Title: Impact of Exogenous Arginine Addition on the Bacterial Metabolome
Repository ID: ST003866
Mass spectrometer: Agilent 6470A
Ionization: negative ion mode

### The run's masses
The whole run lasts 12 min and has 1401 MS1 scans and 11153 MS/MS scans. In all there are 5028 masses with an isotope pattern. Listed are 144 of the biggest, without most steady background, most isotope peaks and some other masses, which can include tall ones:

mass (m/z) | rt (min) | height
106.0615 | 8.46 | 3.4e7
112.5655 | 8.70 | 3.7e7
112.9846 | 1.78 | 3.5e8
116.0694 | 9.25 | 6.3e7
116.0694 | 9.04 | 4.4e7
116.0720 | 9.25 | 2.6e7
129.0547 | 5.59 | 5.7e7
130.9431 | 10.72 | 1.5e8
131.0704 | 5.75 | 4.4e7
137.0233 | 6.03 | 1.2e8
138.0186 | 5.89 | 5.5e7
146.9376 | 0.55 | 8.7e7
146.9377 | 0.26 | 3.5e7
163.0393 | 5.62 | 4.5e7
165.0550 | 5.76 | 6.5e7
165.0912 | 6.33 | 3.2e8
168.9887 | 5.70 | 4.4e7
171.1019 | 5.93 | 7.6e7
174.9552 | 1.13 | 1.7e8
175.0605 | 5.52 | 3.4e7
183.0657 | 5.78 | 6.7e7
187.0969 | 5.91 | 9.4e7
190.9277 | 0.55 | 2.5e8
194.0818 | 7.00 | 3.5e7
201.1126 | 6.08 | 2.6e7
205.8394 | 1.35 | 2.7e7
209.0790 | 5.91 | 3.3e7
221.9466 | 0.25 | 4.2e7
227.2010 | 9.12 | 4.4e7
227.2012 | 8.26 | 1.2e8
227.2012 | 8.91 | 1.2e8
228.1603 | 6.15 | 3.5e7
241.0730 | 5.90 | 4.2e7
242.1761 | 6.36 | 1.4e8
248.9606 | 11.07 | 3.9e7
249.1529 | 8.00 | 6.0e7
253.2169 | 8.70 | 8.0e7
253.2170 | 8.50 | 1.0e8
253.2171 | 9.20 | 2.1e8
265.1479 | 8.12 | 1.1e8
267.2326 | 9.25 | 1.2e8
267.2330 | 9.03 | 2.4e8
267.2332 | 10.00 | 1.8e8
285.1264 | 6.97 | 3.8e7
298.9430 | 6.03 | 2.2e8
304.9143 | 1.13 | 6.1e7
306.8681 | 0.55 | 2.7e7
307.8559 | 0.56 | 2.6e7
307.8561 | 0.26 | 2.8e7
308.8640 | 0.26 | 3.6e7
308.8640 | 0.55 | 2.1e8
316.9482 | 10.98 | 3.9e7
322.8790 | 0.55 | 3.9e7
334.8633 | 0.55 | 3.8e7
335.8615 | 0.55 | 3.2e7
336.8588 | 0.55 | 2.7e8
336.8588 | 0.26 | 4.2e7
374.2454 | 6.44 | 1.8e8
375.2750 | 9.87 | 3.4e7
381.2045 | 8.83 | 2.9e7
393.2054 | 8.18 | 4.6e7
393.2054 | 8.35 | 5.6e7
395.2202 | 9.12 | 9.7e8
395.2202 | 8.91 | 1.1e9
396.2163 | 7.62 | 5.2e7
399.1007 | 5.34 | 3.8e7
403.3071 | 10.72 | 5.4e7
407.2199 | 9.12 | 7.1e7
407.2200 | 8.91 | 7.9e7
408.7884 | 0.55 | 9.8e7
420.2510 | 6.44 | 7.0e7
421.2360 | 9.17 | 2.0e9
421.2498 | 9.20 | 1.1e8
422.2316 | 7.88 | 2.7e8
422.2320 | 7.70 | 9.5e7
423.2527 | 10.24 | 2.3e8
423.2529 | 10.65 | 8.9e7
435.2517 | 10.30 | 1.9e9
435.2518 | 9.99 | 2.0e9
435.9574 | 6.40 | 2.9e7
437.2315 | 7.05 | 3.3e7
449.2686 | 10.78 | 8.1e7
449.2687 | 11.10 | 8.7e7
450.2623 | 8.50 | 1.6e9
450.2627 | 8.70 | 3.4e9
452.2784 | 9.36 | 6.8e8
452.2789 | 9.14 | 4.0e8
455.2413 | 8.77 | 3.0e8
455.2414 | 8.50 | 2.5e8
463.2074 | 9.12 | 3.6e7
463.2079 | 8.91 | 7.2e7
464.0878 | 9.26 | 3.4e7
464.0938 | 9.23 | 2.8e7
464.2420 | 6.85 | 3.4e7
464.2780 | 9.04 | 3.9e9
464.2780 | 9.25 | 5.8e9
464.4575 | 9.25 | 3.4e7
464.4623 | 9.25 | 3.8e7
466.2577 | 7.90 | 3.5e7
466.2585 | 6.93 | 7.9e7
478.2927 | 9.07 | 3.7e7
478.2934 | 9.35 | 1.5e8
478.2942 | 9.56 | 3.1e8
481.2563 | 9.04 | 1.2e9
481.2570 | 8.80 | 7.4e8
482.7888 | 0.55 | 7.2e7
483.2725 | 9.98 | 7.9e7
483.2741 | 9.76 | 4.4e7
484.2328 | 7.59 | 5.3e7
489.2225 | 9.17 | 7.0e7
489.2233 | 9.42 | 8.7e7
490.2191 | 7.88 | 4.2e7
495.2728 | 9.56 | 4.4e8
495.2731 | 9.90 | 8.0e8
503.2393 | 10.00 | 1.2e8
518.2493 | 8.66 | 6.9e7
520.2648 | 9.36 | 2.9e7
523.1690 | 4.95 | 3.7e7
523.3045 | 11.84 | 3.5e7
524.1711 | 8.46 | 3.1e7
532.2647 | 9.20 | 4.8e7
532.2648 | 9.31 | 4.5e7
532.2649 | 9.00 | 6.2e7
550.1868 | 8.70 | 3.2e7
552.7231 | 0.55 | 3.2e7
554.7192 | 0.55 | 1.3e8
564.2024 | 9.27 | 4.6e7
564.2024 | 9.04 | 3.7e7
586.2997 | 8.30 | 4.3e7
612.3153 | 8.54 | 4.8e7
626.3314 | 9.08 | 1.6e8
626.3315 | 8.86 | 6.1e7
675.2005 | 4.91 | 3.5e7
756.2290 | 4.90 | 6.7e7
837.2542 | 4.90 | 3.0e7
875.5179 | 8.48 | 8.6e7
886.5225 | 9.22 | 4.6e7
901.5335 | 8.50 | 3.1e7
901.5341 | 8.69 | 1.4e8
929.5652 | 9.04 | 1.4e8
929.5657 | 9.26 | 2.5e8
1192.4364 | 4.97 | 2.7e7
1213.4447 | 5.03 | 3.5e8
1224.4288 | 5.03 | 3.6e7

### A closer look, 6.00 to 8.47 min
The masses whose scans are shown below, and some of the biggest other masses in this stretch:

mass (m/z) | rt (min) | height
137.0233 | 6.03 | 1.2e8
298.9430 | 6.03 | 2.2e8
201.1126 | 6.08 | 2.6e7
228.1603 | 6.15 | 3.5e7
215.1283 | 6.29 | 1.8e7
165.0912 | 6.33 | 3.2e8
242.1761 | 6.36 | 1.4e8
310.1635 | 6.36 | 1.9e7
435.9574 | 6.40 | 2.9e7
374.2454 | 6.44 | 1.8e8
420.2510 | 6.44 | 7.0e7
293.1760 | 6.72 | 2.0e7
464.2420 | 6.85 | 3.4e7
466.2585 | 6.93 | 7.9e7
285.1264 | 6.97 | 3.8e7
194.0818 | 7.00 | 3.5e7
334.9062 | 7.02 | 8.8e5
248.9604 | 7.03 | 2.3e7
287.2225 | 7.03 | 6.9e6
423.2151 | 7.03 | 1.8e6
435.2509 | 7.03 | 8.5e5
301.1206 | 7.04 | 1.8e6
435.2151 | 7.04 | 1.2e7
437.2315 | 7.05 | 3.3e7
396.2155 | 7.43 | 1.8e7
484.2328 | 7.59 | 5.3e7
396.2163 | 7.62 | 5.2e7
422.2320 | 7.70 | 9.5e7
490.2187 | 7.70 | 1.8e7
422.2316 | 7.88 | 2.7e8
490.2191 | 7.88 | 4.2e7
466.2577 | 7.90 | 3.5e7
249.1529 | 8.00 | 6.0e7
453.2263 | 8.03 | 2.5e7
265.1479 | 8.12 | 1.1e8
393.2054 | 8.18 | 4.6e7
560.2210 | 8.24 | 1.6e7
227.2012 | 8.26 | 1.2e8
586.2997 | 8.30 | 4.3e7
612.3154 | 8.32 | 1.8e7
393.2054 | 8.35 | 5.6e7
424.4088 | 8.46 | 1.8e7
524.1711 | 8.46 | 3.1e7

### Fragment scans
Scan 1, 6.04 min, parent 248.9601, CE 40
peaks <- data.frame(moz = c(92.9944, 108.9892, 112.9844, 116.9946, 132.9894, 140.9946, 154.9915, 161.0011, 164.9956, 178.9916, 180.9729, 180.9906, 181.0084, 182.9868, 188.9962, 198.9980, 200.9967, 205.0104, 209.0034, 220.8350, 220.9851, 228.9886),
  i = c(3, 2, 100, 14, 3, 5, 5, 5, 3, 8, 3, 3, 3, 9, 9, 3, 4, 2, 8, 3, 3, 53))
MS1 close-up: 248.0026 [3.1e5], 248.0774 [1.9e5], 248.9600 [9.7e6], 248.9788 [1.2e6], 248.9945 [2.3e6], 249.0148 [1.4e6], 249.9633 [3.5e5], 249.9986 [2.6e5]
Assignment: Probably not a sample metabolite as such: salt cluster ion, C4O4F6Na-. A better scan would help confirm this. Estimated probability 0.95.

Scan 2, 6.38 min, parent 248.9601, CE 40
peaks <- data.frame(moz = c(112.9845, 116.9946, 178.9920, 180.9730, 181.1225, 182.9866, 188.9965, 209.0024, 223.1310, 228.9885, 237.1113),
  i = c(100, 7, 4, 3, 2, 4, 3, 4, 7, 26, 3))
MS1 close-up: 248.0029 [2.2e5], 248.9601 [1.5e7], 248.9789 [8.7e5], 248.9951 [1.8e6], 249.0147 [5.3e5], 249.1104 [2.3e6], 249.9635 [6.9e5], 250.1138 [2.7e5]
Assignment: Probably not a sample metabolite as such: salt cluster ion, C4O4F6Na-. Estimated probability 0.97.

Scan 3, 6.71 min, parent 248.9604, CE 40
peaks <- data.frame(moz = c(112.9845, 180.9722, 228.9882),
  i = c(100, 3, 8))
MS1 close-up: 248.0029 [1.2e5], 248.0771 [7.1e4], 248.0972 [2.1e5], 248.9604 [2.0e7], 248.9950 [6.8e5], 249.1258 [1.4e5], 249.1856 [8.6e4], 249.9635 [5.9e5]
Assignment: Probably not a sample metabolite as such: salt cluster ion, C4O4F6Na-. Estimated probability 0.97.

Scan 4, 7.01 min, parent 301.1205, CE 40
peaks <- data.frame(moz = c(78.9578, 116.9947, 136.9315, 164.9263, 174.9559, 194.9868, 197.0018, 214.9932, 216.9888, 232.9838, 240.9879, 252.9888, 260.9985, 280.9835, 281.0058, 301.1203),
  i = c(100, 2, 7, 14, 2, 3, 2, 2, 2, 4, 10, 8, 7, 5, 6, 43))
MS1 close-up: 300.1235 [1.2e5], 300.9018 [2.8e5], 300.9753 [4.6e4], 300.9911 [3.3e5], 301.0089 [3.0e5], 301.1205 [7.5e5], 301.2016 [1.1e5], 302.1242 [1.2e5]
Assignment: Likely formula C14H23O5P ([M-H]-, ion C14H22O5P-). Estimated probability 0.85. The spectrum may be mixed.
Peak formulas, by exact mass: m/z 301.1203 C14H22O5P- precursor; m/z 78.9578 O3P-

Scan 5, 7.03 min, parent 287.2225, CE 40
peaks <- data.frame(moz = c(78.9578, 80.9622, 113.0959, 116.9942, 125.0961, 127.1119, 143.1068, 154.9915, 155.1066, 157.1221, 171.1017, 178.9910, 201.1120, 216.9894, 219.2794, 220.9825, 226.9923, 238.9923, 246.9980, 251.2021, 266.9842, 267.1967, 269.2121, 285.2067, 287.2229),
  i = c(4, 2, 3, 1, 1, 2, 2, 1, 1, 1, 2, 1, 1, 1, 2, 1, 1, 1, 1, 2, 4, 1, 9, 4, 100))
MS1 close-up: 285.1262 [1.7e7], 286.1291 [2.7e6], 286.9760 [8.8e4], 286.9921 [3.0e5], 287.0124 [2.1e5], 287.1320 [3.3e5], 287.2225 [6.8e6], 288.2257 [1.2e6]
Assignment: Likely formula C16H32O4 ([M-H]-, ion C16H31O4-). Estimated probability 1.00. Likely class: Fatty Acyls.
Peak formulas, by exact mass: m/z 287.2229 C16H31O4- precursor; m/z 269.2121 C16H29O3- (loss of H2O); m/z 251.2021 C16H27O2- (loss of 2 H2O); m/z 201.1120 C10H17O4- (loss of C6H14); m/z 171.1017 C9H15O3-; m/z 157.1221 C9H17O2-; m/z 155.1066 C9H15O2-; m/z 143.1068 C8H15O2-; m/z 127.1119 C8H15O-; m/z 125.0961 C8H13O-; m/z 113.0959 C7H13O-
Possible structures for C16H32O4 [M-H]- (probability): 9,10-Dihydroxyhexadecanoic acid, CCCCCCC(O)C(O)CCCCCCCC(=O)O: 0.18; not listed: 0.82

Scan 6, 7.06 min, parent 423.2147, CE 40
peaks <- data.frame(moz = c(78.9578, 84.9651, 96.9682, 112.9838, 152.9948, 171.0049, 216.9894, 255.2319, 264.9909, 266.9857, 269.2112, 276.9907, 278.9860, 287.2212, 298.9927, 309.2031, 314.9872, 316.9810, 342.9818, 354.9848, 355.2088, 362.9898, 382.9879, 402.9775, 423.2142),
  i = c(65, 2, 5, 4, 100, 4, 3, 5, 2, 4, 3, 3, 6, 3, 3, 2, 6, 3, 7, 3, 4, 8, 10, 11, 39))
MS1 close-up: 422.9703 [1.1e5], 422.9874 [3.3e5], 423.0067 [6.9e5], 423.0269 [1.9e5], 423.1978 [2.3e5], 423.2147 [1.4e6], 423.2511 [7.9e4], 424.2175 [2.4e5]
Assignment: A weak lead: PA 16:0, C19H37O8P, [M-H]-. Estimated probability 0.59. The spectrum may be mixed.
Peak formulas, by exact mass: m/z 423.2142 C19H36O8P- precursor; m/z 255.2319 C16H31O2-; m/z 152.9948 C3H6O5P-; m/z 96.9682 H2O4P-; m/z 78.9578 O3P-

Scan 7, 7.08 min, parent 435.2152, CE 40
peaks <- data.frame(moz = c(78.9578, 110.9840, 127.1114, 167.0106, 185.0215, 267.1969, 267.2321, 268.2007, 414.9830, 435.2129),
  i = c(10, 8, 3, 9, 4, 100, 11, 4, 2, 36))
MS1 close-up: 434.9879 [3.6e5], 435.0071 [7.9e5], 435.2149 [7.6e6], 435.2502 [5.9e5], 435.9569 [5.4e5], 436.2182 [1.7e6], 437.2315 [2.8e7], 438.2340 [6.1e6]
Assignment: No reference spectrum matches. Tentative formulas, best first: C20H36O8P- 0.86. Top candidate: [M-H]- of C20H37O8P. Under C20H36O8P-: peaks explained: 267.2321 C17H31O2-, 267.1969 C16H27O3-, 167.0106 C4H8O5P-, 110.9840 CH4O4P-, 78.9578 O3P-.

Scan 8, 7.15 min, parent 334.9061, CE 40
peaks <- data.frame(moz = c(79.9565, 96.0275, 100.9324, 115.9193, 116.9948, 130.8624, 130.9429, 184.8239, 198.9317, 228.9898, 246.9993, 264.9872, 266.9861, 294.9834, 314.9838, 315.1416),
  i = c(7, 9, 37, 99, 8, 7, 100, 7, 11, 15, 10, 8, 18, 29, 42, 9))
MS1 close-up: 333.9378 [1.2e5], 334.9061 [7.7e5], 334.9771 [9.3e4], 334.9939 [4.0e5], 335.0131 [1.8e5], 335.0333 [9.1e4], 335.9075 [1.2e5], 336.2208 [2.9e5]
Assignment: Reads as inorganic or metal-containing ion. Estimated probability 0.80.

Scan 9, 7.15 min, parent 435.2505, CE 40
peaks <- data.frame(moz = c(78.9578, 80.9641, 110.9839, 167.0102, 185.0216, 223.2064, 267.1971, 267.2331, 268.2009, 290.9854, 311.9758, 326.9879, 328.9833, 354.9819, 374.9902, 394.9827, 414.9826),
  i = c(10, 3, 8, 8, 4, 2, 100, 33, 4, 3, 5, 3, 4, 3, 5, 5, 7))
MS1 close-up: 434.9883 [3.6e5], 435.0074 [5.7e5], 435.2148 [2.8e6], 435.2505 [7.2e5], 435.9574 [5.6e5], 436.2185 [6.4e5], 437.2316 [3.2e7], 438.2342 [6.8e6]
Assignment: Likely formula C21H41O7P ([M-H]-, ion C21H40O7P-). Estimated probability 0.79. The spectrum may be mixed.
Peak formulas, by exact mass: m/z 267.2331 C17H31O2-; m/z 267.1971 C16H27O3-; m/z 185.0216 C4H10O6P-; m/z 167.0102 C4H8O5P-; m/z 110.9839 CH4O4P-; m/z 78.9578 O3P-
Possible structures for C21H41O7P [M-H]- (probability): CCCCCCCC=CCCCCCCCC(=O)OCC(O)COP(=O)(O)OC (in silico): 0.12; CCCCCCC1CC1CCCCCCCC(=O)OCC(O)COP(=O)(O)OC (in silico): 0.03; not listed: 0.85

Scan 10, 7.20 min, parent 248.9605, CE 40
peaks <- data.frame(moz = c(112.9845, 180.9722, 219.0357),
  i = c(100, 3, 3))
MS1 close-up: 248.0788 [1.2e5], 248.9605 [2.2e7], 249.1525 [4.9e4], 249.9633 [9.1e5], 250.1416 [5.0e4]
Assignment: Probably not a sample metabolite as such: salt cluster ion, C4O4F6Na-. Estimated probability 0.97.

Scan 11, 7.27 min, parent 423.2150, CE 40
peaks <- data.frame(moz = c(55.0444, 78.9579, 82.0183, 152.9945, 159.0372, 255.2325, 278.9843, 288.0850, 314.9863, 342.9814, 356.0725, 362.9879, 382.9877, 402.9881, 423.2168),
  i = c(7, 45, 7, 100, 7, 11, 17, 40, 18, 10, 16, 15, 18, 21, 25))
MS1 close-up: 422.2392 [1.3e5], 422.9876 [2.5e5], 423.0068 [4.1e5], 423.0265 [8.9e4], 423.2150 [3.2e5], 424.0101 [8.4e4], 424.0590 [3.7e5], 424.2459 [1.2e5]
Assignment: A weak lead: PA 16:0, C19H37O8P, [M-H]-. Estimated probability 0.58. The spectrum may be mixed.
Peak formulas, by exact mass: m/z 423.2168 C19H36O8P- precursor; m/z 255.2325 C16H31O2-; m/z 152.9945 C3H6O5P-; m/z 78.9579 O3P-

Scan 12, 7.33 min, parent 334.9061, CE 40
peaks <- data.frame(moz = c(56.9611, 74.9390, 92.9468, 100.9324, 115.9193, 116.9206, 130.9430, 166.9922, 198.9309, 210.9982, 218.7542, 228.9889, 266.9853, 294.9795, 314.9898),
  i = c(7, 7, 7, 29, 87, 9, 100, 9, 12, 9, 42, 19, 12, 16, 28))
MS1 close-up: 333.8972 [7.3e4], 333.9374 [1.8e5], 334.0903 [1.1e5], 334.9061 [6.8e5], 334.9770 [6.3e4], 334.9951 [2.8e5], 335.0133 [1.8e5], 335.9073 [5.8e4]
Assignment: Reads as inorganic or metal-containing ion. Estimated probability 0.80.

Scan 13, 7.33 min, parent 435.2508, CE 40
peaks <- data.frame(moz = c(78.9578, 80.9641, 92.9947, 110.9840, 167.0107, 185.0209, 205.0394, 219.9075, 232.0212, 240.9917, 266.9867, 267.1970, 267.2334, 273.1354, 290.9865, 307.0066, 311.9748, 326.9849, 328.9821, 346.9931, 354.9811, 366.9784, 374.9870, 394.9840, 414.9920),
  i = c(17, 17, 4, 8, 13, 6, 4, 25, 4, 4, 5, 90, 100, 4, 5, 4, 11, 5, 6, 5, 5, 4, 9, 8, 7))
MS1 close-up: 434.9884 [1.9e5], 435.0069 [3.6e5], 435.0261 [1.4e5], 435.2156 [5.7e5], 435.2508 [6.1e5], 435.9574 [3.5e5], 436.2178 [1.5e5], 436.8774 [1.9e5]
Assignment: Likely formula C21H41O7P ([M-H]-, ion C21H40O7P-). Estimated probability 0.76. The spectrum may be mixed.
Peak formulas, by exact mass: m/z 267.2334 C17H31O2-; m/z 267.1970 C16H27O3-; m/z 185.0209 C4H10O6P-; m/z 167.0107 C4H8O5P-; m/z 110.9840 CH4O4P-; m/z 78.9578 O3P-
Possible structures for C21H41O7P [M-H]- (probability): CCCCCCCC=CCCCCCCCC(=O)OCC(O)COP(=O)(O)OC (in silico): 0.12; CCCCCCC1CC1CCCCCCCC(=O)OCC(O)COP(=O)(O)OC (in silico): 0.03; not listed: 0.85

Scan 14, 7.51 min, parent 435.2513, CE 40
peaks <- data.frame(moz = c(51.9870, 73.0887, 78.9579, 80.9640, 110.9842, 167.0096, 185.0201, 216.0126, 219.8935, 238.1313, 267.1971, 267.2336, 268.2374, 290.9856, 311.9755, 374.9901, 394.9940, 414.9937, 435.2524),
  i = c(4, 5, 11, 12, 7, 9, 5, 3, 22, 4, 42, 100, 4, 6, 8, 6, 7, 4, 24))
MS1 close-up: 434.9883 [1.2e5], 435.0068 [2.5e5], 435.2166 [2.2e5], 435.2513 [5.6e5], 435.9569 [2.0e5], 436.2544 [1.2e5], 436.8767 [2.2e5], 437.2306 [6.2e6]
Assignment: Probably LPA 18:1, C21H41O7P, as [M-H]-. Estimated probability 0.86. The spectrum may be mixed.
Peak formulas, by exact mass: m/z 435.2524 C21H40O7P- precursor; m/z 267.2336 C17H31O2-; m/z 267.1971 C16H27O3-; m/z 185.0201 C4H10O6P-; m/z 167.0096 C4H8O5P-; m/z 110.9842 CH4O4P-; m/z 78.9579 O3P-

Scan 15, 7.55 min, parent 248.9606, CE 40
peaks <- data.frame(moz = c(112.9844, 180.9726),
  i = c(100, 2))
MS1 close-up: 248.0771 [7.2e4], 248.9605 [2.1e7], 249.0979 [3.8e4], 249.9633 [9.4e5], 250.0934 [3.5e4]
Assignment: Probably not a sample metabolite as such: salt cluster ion, C4O4F6Na-. Estimated probability 0.97.

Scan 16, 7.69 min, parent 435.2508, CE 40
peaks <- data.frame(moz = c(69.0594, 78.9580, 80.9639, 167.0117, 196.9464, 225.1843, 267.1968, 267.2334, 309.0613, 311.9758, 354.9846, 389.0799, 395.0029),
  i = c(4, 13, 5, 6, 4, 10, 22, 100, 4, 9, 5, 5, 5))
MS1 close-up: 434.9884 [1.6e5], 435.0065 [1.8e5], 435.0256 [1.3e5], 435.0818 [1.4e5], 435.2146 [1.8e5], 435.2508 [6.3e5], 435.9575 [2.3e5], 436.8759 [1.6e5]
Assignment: Probably LPA 18:1, C21H41O7P, as [M-H]-. Estimated probability 0.88. The spectrum may be mixed.
Peak formulas, by exact mass: m/z 267.2334 C17H31O2-; m/z 267.1968 C16H27O3-; m/z 225.1843 C14H25O2-; m/z 78.9580 O3P-

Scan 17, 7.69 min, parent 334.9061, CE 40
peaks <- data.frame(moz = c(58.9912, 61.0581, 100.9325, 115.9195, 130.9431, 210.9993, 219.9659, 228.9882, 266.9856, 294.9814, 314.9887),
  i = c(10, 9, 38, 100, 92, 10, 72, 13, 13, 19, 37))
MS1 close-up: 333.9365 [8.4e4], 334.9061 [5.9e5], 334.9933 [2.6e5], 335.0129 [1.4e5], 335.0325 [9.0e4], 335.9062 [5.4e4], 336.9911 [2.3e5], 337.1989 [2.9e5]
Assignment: Reads as inorganic or metal-containing ion. Estimated probability 0.80.

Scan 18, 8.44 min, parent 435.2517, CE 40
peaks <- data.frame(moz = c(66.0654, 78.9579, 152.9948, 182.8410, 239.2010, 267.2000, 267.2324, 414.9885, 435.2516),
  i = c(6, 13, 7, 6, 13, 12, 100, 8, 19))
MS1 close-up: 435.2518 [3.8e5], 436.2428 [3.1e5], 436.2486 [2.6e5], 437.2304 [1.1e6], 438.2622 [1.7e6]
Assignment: Probably LPA 18:1, C21H41O7P, as [M-H]-. Estimated probability 0.89.
Peak formulas, by exact mass: m/z 435.2516 C21H40O7P- precursor; m/z 267.2324 C17H31O2-; m/z 239.2010 C15H27O2-; m/z 152.9948 C3H6O5P-; m/z 78.9579 O3P-

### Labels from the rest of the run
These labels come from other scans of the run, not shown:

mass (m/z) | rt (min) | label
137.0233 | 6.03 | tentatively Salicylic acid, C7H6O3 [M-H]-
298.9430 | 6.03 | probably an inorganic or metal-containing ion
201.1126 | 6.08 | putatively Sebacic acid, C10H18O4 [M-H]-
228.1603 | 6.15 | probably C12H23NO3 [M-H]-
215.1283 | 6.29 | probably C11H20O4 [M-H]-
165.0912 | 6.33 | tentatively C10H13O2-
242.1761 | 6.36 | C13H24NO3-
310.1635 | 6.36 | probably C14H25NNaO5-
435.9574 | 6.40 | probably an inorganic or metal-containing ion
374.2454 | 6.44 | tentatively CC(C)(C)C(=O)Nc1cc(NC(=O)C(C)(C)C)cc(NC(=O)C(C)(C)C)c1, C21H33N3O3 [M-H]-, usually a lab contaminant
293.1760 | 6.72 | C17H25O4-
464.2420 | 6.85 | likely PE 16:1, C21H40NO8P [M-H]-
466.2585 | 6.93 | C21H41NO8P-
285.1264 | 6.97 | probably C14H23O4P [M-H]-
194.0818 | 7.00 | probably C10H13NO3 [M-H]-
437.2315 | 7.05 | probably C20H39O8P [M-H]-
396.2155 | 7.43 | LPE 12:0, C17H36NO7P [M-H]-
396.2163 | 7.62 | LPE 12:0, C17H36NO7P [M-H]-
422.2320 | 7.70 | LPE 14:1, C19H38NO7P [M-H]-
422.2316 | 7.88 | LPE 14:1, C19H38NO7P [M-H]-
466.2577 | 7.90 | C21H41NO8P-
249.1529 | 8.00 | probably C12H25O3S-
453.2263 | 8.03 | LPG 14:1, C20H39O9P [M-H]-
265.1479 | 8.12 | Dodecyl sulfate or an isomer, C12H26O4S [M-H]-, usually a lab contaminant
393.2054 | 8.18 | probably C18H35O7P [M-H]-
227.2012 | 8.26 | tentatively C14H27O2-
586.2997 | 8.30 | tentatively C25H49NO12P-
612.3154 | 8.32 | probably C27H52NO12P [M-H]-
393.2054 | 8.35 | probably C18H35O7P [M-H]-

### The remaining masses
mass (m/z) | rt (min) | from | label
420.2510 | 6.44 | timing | probably [M+HCOO]- of the molecule that gives 374.2454 (C21H33N3O3), usually a lab contaminant
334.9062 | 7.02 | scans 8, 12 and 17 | probably an inorganic or metal-containing ion
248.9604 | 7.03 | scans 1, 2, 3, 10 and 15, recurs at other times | probably a salt cluster ion (perhaps background, or a peak's tail)
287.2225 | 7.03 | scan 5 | probably C16H32O4 [M-H]-
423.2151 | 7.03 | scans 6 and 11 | tentatively PA 16:0, C19H37O8P [M-H]- (the spectrum may be mixed)
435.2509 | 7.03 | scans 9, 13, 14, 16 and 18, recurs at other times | likely LPA 18:1, C21H41O7P [M-H]- (the spectrum may be mixed) (perhaps background, or a peak's tail)
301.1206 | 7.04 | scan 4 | probably C14H23O5P [M-H]- (the spectrum may be mixed)
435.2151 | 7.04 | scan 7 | unassigned
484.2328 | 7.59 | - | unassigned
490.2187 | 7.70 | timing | probably [M-H+HCOONa]- of the molecule that gives 422.2320 (LPE 14:1)
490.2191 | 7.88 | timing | probably [M-H+HCOONa]- of the molecule that gives 422.2316 (LPE 14:1)
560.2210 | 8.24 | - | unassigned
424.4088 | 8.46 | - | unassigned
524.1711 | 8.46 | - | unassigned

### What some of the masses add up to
- At 6.44 min, 2 masses probably come from one molecule, tentatively CC(C)(C)C(=O)Nc1cc(NC(=O)C(C)(C)C)cc(NC(=O)C(C)(C)C)c1 (C21H33N3O3), usually a lab contaminant: 374.2454 [M-H]- and 420.2510 [M+HCOO]-.
- At 7.70 min, 2 masses probably come from one molecule, LPE 14:1 (C19H38NO7P): 422.2320 [M-H]- and 490.2187 [M-H+HCOONa]-.
- At 7.88 min, 2 masses probably come from one molecule, LPE 14:1 (C19H38NO7P): 422.2316 [M-H]- and 490.2191 [M-H+HCOONa]-.